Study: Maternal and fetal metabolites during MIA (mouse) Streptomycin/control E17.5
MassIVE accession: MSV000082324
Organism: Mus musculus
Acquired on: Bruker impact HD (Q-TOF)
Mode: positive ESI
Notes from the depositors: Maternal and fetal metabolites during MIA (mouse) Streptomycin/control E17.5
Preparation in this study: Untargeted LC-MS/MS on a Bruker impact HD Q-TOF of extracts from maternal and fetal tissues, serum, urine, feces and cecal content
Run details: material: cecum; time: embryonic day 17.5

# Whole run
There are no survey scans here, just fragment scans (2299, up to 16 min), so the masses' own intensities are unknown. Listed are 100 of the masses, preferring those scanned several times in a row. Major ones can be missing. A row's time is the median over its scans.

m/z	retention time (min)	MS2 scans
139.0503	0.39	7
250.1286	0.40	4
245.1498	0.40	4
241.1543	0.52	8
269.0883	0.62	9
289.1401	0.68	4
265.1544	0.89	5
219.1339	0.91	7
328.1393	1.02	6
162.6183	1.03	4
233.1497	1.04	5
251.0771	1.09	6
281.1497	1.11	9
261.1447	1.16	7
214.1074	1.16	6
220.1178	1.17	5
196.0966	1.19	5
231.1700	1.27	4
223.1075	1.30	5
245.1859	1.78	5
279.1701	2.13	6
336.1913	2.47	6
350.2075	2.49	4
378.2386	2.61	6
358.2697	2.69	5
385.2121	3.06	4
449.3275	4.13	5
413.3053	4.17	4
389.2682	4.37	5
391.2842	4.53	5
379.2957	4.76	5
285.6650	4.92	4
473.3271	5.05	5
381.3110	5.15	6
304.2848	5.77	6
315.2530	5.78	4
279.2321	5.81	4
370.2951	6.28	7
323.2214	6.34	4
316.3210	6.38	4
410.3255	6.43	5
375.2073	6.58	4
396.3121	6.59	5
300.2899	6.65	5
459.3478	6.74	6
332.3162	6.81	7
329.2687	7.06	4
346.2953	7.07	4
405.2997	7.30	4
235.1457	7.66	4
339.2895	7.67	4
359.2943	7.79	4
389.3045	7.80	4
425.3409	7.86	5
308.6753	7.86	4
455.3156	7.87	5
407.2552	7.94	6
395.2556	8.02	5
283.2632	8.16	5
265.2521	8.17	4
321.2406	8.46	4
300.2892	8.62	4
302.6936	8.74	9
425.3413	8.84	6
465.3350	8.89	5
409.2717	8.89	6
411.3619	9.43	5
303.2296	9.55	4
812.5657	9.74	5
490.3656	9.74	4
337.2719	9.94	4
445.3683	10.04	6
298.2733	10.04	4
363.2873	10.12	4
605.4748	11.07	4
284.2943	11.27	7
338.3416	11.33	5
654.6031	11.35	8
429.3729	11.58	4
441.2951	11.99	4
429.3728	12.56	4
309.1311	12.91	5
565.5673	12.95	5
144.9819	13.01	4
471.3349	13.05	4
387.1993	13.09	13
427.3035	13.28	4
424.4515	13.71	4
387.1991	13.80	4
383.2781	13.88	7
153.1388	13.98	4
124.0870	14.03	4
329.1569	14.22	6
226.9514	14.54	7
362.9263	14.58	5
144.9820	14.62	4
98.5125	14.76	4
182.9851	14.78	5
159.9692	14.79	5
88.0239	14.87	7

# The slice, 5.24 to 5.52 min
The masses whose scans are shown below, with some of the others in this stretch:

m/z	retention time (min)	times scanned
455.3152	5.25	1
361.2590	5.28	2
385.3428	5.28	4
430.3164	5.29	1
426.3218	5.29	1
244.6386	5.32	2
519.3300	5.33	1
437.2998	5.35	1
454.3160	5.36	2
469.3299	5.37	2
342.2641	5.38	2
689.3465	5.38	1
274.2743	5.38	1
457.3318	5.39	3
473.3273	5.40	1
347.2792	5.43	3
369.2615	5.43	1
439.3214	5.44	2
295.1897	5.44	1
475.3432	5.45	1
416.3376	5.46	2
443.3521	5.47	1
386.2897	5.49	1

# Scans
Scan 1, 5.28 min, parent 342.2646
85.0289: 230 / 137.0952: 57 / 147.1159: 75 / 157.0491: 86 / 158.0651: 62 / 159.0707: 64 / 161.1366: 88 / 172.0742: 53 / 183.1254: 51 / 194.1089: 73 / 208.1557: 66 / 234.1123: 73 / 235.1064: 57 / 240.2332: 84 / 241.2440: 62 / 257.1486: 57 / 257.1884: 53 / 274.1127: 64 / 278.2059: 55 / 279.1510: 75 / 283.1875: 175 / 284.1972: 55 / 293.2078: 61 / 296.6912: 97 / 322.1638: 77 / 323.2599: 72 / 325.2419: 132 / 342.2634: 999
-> Best ion formula, uncertain: C19H36NO4+.

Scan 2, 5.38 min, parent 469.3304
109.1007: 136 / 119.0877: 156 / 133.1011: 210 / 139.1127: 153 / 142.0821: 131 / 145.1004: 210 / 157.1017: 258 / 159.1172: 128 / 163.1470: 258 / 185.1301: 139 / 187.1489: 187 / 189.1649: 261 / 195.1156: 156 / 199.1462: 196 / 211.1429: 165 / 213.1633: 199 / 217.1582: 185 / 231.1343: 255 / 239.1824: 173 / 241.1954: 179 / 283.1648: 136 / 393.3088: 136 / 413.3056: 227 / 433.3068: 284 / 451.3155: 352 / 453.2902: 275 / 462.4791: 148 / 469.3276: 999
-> Best ion formula, uncertain: C30H45O4+. Confidence 0.87.
Assigned peaks:
469.3276 C30H45O4+ precursor
433.3068 C30H41O2+ (2 H2O lost)
413.3056 C27H41O3+ (C3H4O lost)
241.1954 C18H25+
217.1582 C15H21O+
213.1633 C16H21+
195.1156 C15H15+
189.1649 C14H21+
187.1489 C14H19+
163.1470 C12H19+
159.1172 C12H15+
157.1017 C12H13+
145.1004 C11H13+
139.1127 C9H15O+
133.1011 C10H13+
109.1007 C8H13+

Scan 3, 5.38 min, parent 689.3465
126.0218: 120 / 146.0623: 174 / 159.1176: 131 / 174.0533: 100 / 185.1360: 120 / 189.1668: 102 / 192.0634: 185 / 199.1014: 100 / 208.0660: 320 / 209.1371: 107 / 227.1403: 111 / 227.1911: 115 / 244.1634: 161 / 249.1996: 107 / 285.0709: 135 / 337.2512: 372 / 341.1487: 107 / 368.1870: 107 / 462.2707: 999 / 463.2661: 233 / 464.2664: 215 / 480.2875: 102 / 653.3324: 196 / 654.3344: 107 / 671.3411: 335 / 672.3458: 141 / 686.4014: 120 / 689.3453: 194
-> Small ions: 159.1176 C12H15+.

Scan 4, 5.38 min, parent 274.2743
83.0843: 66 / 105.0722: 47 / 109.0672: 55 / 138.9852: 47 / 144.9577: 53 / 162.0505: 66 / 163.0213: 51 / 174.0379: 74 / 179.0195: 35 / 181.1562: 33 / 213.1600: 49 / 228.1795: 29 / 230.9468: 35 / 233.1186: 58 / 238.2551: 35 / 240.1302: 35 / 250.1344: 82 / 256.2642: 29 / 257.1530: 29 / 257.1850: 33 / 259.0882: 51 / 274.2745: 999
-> Best ion formula, uncertain: C16H36NO2+.

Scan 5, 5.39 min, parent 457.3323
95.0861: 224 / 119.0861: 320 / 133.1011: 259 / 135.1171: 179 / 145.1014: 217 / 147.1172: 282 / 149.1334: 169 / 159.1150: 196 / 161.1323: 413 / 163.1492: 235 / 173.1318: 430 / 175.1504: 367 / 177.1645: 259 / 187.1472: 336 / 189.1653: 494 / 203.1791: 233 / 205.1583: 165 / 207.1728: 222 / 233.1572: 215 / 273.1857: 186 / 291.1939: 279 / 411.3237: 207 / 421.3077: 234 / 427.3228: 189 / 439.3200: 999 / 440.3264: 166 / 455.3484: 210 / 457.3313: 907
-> Composition C29H45O4+; not identified further. Confidence 1.00.
Assigned peaks:
457.3313 C29H45O4+ precursor
439.3200 C29H43O3+ (H2O lost)
427.3228 C28H43O3+ (CH2O lost)
421.3077 C29H41O2+ (2 H2O lost)
411.3237 C28H43O2+ (CH2O2 lost)
291.1939 C18H27O3+
273.1857 C18H25O2+
207.1728 C14H23O+
205.1583 C14H21O+
203.1791 C15H23+
189.1653 C14H21+
187.1472 C14H19+
177.1645 C13H21+
173.1318 C13H17+
163.1492 C12H19+
161.1323 C12H17+
149.1334 C11H17+
147.1172 C11H15+
145.1014 C11H13+
135.1171 C10H15+
133.1011 C10H13+
119.0861 C9H11+
95.0861 C7H11+

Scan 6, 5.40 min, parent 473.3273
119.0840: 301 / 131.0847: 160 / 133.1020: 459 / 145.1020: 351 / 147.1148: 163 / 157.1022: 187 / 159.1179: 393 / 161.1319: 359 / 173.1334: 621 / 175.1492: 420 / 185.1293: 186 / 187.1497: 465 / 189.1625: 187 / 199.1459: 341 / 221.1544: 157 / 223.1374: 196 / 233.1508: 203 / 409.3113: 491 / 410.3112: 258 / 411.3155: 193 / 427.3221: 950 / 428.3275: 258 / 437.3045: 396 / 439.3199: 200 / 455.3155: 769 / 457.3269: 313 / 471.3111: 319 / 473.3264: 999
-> Likely formula C29H44O5 ([M+H]+, ion C29H45O5+). Confidence 0.82.
Assigned peaks:
473.3264 C29H45O5+ precursor
455.3155 C29H43O4+ (H2O lost)
437.3045 C29H41O3+ (2 H2O lost)
427.3221 C28H43O3+ (CH2O2 lost)
409.3113 C28H41O2+ (CH2O2 + H2O lost)
221.1544 C14H21O2+
189.1625 C14H21+
187.1497 C14H19+
175.1492 C13H19+
173.1334 C13H17+
161.1319 C12H17+
159.1179 C12H15+
157.1022 C12H13+
145.1020 C11H13+
133.1020 C10H13+
131.0847 C10H11+

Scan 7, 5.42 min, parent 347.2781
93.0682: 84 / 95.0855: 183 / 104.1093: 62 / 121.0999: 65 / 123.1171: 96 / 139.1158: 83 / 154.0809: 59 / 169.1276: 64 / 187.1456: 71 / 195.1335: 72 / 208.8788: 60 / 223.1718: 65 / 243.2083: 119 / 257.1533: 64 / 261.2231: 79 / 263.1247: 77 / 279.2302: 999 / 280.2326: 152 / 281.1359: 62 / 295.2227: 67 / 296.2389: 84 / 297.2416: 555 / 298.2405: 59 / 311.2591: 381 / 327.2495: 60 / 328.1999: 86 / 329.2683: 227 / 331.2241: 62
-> Best ion formula, uncertain: C19H39O5+. A better scan would help confirm this. Confidence 0.86.
Assigned peaks:
329.2683 C19H37O4+ (H2O lost)
311.2591 C19H35O3+ (2 H2O lost)
297.2416 C18H33O3+
279.2302 C18H31O2+
261.2231 C18H29O+
123.1171 C9H15+
121.0999 C9H13+
95.0855 C7H11+
Structure candidates for C19H38O5 [M+H]+, most likely first:
methyl 9,10,18-trihydroxyoctadecanoate, COC(=O)CCCCCCCC(O)C(O)CCCCCCCCO (0.14)
methyl 9,10,12-trihydroxyoctadecanoate, CCCCCCC(O)CC(O)C(O)CCCCCCCC(=O)OC (0.08)
methyl 11,12,13-trihydroxyoctadecanoate, CCCCCC(O)C(O)C(O)CCCCCCCCCC(=O)OC (0.04)
methyl 9,10,13-trihydroxyoctadecanoate, CCCCCC(O)CCC(O)C(O)CCCCCCCC(=O)OC (0.03)
methyl 9,10,11-trihydroxyoctadecanoate, CCCCCCCC(O)C(O)C(O)CCCCCCCC(=O)OC (0.03)
not listed (0.68)

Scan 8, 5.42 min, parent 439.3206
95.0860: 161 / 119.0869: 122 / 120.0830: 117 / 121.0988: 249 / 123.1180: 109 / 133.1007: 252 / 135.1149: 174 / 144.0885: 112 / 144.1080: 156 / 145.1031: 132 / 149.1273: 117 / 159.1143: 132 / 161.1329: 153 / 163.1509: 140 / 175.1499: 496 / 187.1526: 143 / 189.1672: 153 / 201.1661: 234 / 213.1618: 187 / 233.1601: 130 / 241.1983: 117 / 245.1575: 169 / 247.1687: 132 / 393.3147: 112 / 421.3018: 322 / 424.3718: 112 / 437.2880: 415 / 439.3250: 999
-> Mass differences fit CH2O2 to 393.3147. Small ions: 161.1329 C12H17+, 149.1273 C6H17N2O2+, 123.1180 C9H15+, 119.0869 C9H11+, 95.0860 C7H11+.

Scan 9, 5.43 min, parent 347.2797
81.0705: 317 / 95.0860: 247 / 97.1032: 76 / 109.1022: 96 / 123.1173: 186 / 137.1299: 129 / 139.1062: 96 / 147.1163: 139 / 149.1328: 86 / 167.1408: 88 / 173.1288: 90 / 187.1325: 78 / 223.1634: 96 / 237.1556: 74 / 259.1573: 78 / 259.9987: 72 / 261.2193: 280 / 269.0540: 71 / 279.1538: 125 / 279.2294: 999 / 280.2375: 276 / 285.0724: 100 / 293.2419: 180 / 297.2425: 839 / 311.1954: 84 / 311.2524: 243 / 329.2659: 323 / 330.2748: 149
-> Composition C19H39O5+; not identified further. Confidence 0.95. Likely class: Fatty Acyls.
Assigned peaks:
297.2425 C18H33O3+
261.2193 C18H29O+
187.1325 C10H19O3+
149.1328 C11H17+
147.1163 C11H15+
123.1173 C9H15+
109.1022 C8H13+
95.0860 C7H11+
81.0705 C6H9+
Structure candidates for C19H38O5 [M+H]+, most likely first:
methyl 9,10,18-trihydroxyoctadecanoate, COC(=O)CCCCCCCC(O)C(O)CCCCCCCCO (0.14)
methyl 9,10,12-trihydroxyoctadecanoate, CCCCCCC(O)CC(O)C(O)CCCCCCCC(=O)OC (0.12)
methyl 9,10,11-trihydroxyoctadecanoate, CCCCCCCC(O)C(O)C(O)CCCCCCCC(=O)OC (0.07)
methyl (9S,12S,13S)-9,12,13-trihydroxyoctadecanoate, CCCCCC(O)C(O)CCC(O)CCCCCCCC(=O)OC (0.06)
methyl 11,12,13-trihydroxyoctadecanoate, CCCCCC(O)C(O)C(O)CCCCCCCCCC(=O)OC (0.06)
not listed (0.55)

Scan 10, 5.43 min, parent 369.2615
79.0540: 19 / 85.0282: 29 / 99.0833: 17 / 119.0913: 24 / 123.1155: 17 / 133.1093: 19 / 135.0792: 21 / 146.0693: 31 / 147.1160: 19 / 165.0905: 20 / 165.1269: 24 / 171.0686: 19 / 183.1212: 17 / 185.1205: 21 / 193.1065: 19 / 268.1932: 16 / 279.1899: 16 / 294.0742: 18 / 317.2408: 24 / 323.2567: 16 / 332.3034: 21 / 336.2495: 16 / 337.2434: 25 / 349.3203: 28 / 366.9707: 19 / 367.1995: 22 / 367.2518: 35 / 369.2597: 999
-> Best ion formula, uncertain: C19H38NaO5+. Another ion of the same compound would help confirm this.

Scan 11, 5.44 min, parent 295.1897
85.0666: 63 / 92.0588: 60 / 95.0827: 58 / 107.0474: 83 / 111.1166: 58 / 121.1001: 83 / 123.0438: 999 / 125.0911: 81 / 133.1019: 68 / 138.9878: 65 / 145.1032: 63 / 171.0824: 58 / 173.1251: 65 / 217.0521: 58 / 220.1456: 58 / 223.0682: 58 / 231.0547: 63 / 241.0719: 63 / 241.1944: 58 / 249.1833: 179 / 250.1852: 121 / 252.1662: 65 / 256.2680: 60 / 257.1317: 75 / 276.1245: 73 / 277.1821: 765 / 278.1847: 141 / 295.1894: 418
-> Likely formula C17H26O4 ([M+H]+, ion C17H27O4+). Confidence 0.75.
Assigned peaks:
295.1894 C17H27O4+ precursor
277.1821 C17H25O3+ (H2O lost)
249.1833 C16H25O2+ (CH2O2 lost)
133.1019 C10H13+
123.0438 C7H7O2+
121.1001 C9H13+
111.1166 C8H15+
Structure candidates for C17H26O4 [M+H]+, most likely first:
11-(3,4-dihydroxyphenyl)undecanoic acid, O=C(O)CCCCCCCCCCc1ccc(O)c(O)c1 (0.10)
11-(2,5-dihydroxyphenyl)undecanoic acid, O=C(O)CCCCCCCCCCc1cc(O)ccc1O (0.04)
2-decyl-4,6-dihydroxybenzoic acid, CCCCCCCCCCc1cc(O)cc(O)c1C(=O)O (0.03)
not listed (0.83)

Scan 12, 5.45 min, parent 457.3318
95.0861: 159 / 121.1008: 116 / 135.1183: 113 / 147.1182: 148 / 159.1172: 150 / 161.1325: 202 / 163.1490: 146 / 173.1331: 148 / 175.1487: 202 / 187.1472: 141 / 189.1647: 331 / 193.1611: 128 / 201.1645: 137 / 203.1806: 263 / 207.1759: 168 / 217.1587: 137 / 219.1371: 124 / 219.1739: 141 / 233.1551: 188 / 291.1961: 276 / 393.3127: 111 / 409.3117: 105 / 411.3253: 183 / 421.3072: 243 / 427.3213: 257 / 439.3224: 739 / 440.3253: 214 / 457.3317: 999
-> Composition C29H45O4+; not identified further. Confidence 1.00.
Assigned peaks:
457.3317 C29H45O4+ precursor
439.3224 C29H43O3+ (H2O lost)
427.3213 C28H43O3+ (CH2O lost)
421.3072 C29H41O2+ (2 H2O lost)
411.3253 C28H43O2+ (CH2O2 lost)
409.3117 C28H41O2+ (CH4O2 lost)
393.3127 C28H41O+ (CH2O2 + H2O lost)
291.1961 C18H27O3+
233.1551 C15H21O2+
219.1739 C15H23O+
219.1371 C14H19O2+
217.1587 C15H21O+
207.1759 C14H23O+
203.1806 C15H23+
201.1645 C15H21+
189.1647 C14H21+
187.1472 C14H19+
175.1487 C13H19+
173.1331 C13H17+
163.1490 C12H19+
161.1325 C12H17+
159.1172 C12H15+
121.1008 C9H13+
95.0861 C7H11+

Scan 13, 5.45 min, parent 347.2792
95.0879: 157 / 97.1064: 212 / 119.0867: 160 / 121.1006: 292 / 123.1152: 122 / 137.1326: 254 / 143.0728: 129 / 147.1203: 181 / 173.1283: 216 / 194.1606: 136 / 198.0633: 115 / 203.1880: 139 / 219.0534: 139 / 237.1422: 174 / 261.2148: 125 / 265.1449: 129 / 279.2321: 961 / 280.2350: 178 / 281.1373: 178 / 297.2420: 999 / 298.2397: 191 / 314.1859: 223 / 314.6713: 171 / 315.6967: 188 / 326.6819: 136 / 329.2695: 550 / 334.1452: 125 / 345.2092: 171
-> Best ion formula, uncertain: C19H39O5+. Some main peaks are unassigned, so the spectrum may be mixed.

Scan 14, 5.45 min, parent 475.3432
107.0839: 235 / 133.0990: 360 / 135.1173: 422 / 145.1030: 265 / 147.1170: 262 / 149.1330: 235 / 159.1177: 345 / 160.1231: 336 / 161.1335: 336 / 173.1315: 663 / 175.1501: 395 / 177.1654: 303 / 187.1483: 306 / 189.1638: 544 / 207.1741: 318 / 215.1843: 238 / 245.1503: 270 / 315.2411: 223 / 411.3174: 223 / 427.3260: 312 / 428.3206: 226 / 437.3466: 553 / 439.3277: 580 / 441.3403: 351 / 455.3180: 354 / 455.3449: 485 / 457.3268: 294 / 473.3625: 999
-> Best ion formula, uncertain: C29H47O5+.

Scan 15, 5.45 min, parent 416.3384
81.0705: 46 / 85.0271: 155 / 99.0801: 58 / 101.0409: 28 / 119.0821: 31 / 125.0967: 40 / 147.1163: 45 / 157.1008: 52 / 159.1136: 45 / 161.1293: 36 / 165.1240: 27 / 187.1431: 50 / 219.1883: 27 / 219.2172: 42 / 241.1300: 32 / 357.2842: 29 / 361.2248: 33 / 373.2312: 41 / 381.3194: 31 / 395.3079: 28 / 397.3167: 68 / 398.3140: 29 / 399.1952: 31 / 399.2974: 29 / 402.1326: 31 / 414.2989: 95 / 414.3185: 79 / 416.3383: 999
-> Best ion formula, uncertain: C23H46NO5+.

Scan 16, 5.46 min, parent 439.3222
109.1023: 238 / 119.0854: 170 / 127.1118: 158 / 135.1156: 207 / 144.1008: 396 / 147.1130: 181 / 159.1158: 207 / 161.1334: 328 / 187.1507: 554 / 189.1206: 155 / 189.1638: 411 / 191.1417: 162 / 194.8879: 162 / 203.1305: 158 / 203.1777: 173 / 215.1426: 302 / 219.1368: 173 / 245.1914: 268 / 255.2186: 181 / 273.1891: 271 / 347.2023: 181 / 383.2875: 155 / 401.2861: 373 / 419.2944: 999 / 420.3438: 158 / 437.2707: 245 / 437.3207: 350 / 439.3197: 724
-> Best ion formula, uncertain: C29H43O3+.

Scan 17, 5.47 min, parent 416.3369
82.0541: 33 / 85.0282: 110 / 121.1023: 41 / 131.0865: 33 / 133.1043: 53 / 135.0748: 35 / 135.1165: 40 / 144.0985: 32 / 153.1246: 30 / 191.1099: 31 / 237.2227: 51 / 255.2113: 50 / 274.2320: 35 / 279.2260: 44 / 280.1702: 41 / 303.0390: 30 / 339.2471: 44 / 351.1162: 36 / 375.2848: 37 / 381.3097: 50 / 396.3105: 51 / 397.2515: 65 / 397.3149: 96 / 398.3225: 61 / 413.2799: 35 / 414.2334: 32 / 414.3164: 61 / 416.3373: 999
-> Likely formula C23H45NO5 ([M+H]+, ion C23H46NO5+).

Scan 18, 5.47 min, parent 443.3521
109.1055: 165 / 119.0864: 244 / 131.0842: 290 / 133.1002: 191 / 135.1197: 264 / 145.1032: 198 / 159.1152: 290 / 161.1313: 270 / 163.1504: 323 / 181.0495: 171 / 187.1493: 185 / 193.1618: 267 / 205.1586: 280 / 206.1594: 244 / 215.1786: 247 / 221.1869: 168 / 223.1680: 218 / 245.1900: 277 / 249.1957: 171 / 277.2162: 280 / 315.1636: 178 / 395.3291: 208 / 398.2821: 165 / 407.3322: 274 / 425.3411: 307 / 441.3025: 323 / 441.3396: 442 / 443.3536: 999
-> Best ion formula, uncertain: C29H47O3+.

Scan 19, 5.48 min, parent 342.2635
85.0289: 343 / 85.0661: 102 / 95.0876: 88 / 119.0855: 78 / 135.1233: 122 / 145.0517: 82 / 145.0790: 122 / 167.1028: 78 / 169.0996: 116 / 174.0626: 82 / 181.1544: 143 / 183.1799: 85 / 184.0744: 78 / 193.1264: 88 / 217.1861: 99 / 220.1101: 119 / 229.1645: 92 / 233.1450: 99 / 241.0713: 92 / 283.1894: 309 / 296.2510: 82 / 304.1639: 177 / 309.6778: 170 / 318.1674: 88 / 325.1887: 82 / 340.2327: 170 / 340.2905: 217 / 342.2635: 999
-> Best ion formula, uncertain: C19H36NO4+.

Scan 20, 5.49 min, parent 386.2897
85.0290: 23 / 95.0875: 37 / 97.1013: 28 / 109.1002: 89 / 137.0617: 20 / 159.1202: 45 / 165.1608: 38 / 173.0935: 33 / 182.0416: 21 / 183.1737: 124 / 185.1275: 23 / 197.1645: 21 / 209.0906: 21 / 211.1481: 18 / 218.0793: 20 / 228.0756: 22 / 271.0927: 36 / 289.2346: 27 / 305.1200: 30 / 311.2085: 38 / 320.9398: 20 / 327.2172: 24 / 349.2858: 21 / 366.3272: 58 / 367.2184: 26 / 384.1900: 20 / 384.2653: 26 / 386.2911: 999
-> Best ion formula, uncertain: C21H40NO5+.

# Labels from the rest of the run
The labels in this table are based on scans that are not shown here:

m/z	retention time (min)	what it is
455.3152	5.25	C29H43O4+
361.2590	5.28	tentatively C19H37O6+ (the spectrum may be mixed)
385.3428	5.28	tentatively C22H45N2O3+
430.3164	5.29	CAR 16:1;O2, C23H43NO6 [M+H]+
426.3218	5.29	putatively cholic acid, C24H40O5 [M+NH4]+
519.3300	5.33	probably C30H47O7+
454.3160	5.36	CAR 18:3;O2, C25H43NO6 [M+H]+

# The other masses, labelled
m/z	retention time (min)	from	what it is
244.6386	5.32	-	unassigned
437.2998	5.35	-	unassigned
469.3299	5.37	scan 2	tentatively C30H45O4+
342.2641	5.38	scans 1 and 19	tentatively C19H36NO4+
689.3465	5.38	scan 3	unassigned
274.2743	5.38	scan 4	tentatively C16H36NO2+
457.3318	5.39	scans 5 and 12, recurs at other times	C29H45O4+ (perhaps background, or a peak's tail)
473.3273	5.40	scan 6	probably C29H44O5 [M+H]+
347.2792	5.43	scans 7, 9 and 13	tentatively C19H39O5+
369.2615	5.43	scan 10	tentatively C19H38NaO5+
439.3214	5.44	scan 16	tentatively C29H43O3+
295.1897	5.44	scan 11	probably C17H26O4 [M+H]+
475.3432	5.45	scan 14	tentatively C29H47O5+
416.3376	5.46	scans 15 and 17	probably C23H45NO5 [M+H]+
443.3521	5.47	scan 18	tentatively C29H47O3+
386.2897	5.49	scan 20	tentatively C21H40NO5+